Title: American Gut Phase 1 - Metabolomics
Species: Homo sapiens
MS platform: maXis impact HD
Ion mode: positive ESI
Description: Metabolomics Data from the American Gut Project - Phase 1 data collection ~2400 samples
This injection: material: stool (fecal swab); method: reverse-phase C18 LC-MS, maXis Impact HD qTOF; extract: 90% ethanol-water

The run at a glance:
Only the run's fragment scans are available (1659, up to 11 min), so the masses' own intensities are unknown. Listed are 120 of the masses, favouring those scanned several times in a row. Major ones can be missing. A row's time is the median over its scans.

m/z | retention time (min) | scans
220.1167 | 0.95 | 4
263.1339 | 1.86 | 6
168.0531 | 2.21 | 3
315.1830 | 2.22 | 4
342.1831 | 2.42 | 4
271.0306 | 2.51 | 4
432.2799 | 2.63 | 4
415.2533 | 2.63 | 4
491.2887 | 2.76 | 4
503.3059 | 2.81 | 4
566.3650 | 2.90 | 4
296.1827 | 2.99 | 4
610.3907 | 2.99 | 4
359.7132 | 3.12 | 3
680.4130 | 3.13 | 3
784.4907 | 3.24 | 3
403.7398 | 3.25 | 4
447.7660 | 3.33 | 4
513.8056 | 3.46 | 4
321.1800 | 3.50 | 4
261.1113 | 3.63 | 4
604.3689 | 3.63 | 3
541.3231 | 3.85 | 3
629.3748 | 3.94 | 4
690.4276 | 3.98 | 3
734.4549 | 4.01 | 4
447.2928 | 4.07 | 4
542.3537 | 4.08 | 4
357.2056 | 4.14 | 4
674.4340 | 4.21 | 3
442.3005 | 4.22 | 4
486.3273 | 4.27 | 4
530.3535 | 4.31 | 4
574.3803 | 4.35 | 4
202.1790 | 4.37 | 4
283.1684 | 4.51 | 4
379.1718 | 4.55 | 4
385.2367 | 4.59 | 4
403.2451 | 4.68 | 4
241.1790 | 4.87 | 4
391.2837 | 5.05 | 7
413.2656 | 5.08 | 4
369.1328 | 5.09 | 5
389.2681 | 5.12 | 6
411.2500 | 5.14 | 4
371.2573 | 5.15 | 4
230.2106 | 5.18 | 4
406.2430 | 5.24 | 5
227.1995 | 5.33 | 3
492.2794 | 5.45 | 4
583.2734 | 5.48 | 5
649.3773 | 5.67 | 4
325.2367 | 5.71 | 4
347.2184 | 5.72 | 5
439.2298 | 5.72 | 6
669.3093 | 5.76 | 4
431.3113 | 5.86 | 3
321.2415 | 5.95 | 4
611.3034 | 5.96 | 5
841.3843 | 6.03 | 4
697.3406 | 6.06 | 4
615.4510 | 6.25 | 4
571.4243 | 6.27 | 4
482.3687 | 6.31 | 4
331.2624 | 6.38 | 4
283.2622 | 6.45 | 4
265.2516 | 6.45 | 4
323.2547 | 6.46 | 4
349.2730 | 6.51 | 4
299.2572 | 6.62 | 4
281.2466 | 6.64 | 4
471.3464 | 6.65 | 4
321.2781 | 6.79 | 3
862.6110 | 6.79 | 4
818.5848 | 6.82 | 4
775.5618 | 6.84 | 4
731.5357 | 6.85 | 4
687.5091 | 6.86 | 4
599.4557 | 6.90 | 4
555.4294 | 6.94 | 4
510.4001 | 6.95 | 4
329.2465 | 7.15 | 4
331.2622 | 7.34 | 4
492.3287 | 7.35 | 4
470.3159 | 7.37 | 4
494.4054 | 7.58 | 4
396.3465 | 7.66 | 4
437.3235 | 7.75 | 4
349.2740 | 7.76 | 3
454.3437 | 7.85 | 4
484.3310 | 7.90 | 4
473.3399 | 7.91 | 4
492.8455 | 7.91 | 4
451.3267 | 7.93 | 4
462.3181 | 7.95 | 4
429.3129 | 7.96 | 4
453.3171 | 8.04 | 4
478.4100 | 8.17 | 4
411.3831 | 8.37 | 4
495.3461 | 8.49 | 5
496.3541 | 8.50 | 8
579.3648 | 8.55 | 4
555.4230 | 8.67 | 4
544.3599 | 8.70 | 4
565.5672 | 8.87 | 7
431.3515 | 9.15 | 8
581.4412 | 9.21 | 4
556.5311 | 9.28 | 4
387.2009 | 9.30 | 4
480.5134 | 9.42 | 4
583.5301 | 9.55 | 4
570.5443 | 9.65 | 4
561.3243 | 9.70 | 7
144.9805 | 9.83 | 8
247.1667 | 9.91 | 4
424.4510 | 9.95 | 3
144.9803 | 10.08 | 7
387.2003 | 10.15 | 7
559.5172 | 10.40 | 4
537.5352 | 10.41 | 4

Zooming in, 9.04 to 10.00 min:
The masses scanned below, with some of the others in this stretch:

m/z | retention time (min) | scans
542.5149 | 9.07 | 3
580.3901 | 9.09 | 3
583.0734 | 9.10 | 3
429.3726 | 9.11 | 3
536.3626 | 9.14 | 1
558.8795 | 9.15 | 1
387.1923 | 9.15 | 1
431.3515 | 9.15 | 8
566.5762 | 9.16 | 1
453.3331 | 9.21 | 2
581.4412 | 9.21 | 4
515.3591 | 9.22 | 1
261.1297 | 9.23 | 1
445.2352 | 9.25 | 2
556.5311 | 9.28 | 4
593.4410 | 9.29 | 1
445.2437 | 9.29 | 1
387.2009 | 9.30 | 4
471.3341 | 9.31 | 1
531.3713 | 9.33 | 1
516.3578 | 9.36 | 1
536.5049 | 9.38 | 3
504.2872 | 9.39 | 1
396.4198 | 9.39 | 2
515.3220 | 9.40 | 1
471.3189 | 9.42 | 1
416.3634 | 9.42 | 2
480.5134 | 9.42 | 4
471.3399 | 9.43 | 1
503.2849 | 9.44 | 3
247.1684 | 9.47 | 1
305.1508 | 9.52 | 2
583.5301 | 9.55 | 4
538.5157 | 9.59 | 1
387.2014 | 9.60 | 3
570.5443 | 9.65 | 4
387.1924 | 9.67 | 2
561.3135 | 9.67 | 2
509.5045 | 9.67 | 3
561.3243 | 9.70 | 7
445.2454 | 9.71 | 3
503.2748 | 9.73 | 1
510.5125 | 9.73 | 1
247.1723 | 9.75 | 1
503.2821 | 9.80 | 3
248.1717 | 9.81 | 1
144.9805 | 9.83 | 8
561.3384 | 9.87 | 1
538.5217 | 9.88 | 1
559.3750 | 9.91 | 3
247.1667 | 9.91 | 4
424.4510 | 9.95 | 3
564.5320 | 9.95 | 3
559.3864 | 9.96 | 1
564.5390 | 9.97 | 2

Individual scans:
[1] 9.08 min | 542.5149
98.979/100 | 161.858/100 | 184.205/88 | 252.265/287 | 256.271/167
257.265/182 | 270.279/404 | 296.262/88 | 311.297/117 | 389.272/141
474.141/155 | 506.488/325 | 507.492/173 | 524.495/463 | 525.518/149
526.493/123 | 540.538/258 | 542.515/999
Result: Ion formula probably C33H68NO4+.

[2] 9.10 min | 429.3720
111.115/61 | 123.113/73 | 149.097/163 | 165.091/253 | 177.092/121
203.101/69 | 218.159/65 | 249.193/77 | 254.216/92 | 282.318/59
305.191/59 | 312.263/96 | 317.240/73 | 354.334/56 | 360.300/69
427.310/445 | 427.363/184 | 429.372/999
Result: Ion formula probably C29H49O2+.

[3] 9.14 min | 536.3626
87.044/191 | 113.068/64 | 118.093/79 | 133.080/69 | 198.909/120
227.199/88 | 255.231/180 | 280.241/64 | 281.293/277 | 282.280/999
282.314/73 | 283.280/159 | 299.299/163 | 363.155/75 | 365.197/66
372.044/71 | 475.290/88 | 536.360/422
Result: Small ions: 87.044 C4H7O2+.

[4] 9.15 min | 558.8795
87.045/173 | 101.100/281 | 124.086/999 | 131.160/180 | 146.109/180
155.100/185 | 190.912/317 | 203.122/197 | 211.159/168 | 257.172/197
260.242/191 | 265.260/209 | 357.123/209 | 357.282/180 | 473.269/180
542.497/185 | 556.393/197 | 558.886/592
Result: Small ions: 124.086 C6H10N3+, 87.045 C4H7O2+.

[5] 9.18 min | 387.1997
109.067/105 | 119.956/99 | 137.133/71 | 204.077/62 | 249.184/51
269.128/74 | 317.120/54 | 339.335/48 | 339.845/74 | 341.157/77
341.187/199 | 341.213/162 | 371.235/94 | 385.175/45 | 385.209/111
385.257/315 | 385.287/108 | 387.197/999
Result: Precursor loses C2H6O to 341.157. Small ions: 137.133 C10H17+.

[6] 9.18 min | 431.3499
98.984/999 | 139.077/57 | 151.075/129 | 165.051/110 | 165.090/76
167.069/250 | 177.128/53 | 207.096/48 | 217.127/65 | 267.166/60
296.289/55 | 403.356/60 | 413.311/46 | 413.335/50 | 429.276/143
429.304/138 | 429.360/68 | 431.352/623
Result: Ion formula probably C28H47O3+. This scan alone may not settle the call. Some main peaks are unassigned, so the spectrum may be mixed.

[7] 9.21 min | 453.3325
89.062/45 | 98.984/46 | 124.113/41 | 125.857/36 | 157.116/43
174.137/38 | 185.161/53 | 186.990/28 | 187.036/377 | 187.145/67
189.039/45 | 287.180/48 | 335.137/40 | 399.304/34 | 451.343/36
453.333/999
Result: Ion formula probably C28H46NaO3+. This ion alone may not settle the call. Estimated probability 0.75.
Peak assignments: 453.333 C28H46NaO3+ (precursor); 187.036 C9H8NaO3+

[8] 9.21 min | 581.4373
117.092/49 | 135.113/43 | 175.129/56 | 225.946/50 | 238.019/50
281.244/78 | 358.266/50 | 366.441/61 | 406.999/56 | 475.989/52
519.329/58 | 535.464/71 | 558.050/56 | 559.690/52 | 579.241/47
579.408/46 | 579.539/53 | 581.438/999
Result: Ion formula probably C32H62NaO7+. This ion alone may not settle the call.

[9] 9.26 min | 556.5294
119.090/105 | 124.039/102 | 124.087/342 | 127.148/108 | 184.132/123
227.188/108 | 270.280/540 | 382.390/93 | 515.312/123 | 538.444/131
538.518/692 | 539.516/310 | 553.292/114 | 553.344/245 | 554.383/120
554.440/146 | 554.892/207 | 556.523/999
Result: Precursor loses H2O to 538.518. Small ions: 127.148 C9H19+.

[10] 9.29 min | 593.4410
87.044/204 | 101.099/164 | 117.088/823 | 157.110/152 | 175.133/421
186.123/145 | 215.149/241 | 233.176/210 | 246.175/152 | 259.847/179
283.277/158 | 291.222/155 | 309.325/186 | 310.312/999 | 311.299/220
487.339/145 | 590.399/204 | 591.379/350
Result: Ion formula probably C30H61N2O9+. This scan alone may not settle the call.

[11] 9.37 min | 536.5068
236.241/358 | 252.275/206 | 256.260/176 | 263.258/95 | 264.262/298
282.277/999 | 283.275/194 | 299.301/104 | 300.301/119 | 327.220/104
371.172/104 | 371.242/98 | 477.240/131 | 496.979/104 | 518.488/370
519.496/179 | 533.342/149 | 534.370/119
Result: Ion formula C34H66NO3+; adduct and structure open. This scan alone may not settle the call. Some main peaks are unassigned, so the spectrum may be mixed.

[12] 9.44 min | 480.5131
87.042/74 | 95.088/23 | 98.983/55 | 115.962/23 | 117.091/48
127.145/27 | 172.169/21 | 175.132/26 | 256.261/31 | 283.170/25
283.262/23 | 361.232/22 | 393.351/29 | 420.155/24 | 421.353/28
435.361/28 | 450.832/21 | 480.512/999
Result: Ion formula probably C32H66NO+. This scan alone may not settle the call.

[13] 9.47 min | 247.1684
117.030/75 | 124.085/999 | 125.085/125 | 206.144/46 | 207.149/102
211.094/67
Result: Ion formula probably C16H23O2+. This scan alone may not settle the call. Some main peaks are unassigned, so the spectrum may be mixed.

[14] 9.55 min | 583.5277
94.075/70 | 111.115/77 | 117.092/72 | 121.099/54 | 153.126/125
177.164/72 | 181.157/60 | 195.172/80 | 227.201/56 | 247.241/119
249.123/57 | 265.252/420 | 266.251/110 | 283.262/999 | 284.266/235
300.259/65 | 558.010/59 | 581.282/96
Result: Ion C36H71O5+, likely [M+H]+ of C36H70O5; structure open. Estimated probability 0.75. Likely class: Fatty Acyls.
Structure candidates for C36H70O5 [M+H]+, most likely first: 0.15 12-(12-hydroxyoctadecanoyloxy)octadecanoic acid, CCCCCCC(O)CCCCCCCCCCC(=O)OC(CCCCCC)CCCCCCCCCCC(=O)O; 0.10 12-(7-hydroxyoctadecanoyloxy)octadecanoic acid, CCCCCCCCCCCC(O)CCCCCC(=O)OC(CCCCCC)CCCCCCCCCCC(=O)O; 0.75 none of these
Peak assignments: 283.262 C18H35O2+; 265.252 C18H33O+; 247.241 C18H31+; 227.201 C14H27O2+; 177.164 C13H21+

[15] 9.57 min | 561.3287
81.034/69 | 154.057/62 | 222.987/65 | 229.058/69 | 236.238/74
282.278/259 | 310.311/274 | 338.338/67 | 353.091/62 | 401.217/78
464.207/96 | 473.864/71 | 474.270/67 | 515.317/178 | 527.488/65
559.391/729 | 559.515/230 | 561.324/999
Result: Small ions: 81.034 C5H5O+.

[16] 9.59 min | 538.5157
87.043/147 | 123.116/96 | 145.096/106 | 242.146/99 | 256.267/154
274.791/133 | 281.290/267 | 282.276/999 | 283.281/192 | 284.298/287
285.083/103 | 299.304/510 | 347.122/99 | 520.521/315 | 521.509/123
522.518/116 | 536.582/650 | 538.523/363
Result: Ion formula C34H68NO3+; adduct and structure open. This scan alone may not settle the call. Some main peaks are unassigned, so the spectrum may be mixed.

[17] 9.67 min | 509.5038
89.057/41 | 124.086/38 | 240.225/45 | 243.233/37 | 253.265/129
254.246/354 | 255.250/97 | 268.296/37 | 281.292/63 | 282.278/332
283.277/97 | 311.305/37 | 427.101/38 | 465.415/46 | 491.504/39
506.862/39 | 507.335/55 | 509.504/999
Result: Ion formula probably C32H65N2O2+. Estimated probability 0.59. Likely class: Fatty Acyls.
Peak assignments: 509.504 C32H65N2O2+ (precursor); 311.305 C19H39N2O+; 282.278 C18H36NO+; 254.246 C16H32NO+; 243.233 C15H31O2+

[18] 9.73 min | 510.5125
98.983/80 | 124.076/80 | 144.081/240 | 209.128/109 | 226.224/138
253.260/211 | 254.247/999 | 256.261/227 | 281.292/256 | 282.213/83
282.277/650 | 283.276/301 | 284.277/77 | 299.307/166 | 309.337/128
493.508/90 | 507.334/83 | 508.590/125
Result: Small ions: 144.081 C10H10N+, 124.076 C7H10NO+.

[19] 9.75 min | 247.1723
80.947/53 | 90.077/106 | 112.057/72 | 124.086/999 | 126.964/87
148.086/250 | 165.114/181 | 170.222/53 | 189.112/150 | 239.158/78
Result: No annotation.

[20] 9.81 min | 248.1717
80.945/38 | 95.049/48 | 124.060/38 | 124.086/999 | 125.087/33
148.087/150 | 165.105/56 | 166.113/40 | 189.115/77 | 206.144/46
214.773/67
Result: Ion formula probably C16H23O2+. What was isolated is the M+1 isotope of that ion.

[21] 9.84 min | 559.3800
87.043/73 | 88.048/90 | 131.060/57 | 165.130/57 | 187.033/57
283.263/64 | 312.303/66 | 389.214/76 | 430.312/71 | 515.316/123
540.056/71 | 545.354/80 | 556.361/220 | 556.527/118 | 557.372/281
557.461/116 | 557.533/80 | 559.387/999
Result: Small ions: 131.060 C8H7N2+, 87.043 C4H7O2+.

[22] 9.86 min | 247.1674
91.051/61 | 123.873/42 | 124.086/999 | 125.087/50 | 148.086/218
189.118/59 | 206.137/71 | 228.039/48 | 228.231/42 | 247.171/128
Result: Ion formula probably C16H23O2+. This scan alone may not settle the call. Some main peaks are unassigned, so the spectrum may be mixed.

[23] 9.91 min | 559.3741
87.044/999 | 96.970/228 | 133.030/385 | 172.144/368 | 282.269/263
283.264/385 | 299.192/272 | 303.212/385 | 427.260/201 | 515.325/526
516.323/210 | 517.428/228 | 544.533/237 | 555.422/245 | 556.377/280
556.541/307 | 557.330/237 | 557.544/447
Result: Small ions: 172.144 C8H18N3O+, 87.044 C4H7O2+.

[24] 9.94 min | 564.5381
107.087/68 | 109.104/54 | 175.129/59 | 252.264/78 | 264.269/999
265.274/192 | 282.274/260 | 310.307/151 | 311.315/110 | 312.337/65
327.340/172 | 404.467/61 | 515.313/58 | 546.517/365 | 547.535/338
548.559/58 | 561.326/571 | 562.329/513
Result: Ion formula C36H70NO3+; adduct and structure open. This scan alone may not settle the call. Some main peaks are unassigned, so the spectrum may be mixed.

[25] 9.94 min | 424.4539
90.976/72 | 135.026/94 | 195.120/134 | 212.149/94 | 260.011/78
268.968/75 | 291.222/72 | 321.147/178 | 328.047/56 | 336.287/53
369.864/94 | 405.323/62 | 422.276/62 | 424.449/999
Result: Ion formula probably C28H58NO+. This scan alone may not settle the call.

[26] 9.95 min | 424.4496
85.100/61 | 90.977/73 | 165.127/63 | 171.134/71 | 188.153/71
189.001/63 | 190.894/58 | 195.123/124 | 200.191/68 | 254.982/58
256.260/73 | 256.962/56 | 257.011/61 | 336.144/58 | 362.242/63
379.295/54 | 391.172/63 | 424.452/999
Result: Ion formula probably C28H58NO+. This scan alone may not settle the call.

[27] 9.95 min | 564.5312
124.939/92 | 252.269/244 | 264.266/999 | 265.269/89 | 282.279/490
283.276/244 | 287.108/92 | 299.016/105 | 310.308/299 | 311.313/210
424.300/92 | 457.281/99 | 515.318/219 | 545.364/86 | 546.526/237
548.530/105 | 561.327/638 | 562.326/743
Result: Ion formula C36H70NO3+; adduct and structure open. This scan alone may not settle the call.

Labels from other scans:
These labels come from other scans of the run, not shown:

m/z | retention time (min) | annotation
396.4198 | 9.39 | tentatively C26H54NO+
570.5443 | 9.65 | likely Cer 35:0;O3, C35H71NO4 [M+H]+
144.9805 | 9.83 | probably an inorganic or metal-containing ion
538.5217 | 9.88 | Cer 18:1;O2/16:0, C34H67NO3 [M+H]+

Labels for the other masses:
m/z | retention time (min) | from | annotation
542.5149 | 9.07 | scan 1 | tentatively C33H68NO4+
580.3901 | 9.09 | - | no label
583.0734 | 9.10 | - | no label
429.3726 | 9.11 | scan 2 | tentatively C29H49O2+
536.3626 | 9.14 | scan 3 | no label
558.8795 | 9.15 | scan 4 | no label
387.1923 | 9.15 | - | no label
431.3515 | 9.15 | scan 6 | tentatively C28H47O3+ (the spectrum may be mixed)
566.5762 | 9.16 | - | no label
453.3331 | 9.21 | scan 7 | tentatively C28H46NaO3+
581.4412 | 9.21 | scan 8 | tentatively C32H62NaO7+
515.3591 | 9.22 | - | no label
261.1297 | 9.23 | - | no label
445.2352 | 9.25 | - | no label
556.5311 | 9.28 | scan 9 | no label
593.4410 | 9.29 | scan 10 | tentatively C30H61N2O9+
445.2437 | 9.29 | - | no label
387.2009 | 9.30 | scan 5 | no label
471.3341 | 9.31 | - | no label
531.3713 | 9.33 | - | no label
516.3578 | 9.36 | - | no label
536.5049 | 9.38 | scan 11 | probably C34H66NO3+ (the spectrum may be mixed)
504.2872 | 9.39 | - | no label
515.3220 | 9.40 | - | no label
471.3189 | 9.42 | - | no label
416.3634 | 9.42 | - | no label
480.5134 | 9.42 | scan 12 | tentatively C32H66NO+
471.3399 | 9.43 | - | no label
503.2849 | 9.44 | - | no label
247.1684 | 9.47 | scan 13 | tentatively C16H23O2+ (the spectrum may be mixed)
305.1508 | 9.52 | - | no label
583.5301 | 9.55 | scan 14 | probably C36H70O5 [M+H]+
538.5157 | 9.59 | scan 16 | probably C34H68NO3+ (the spectrum may be mixed)
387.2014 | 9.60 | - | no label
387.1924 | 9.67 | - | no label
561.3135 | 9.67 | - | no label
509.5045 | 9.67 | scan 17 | tentatively C32H65N2O2+
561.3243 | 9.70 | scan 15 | no label
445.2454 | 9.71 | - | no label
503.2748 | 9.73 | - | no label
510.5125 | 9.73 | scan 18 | no label
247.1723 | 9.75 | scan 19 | no label
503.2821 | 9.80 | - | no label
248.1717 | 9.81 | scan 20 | perhaps an isotope peak of C16H23O2+
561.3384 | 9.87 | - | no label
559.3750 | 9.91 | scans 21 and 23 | no label
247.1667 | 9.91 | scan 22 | tentatively C16H23O2+ (the spectrum may be mixed)
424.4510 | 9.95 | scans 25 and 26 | tentatively C28H58NO+
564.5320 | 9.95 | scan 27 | probably C36H70NO3+
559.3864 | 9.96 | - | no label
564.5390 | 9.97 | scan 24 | probably C36H70NO3+ (the spectrum may be mixed)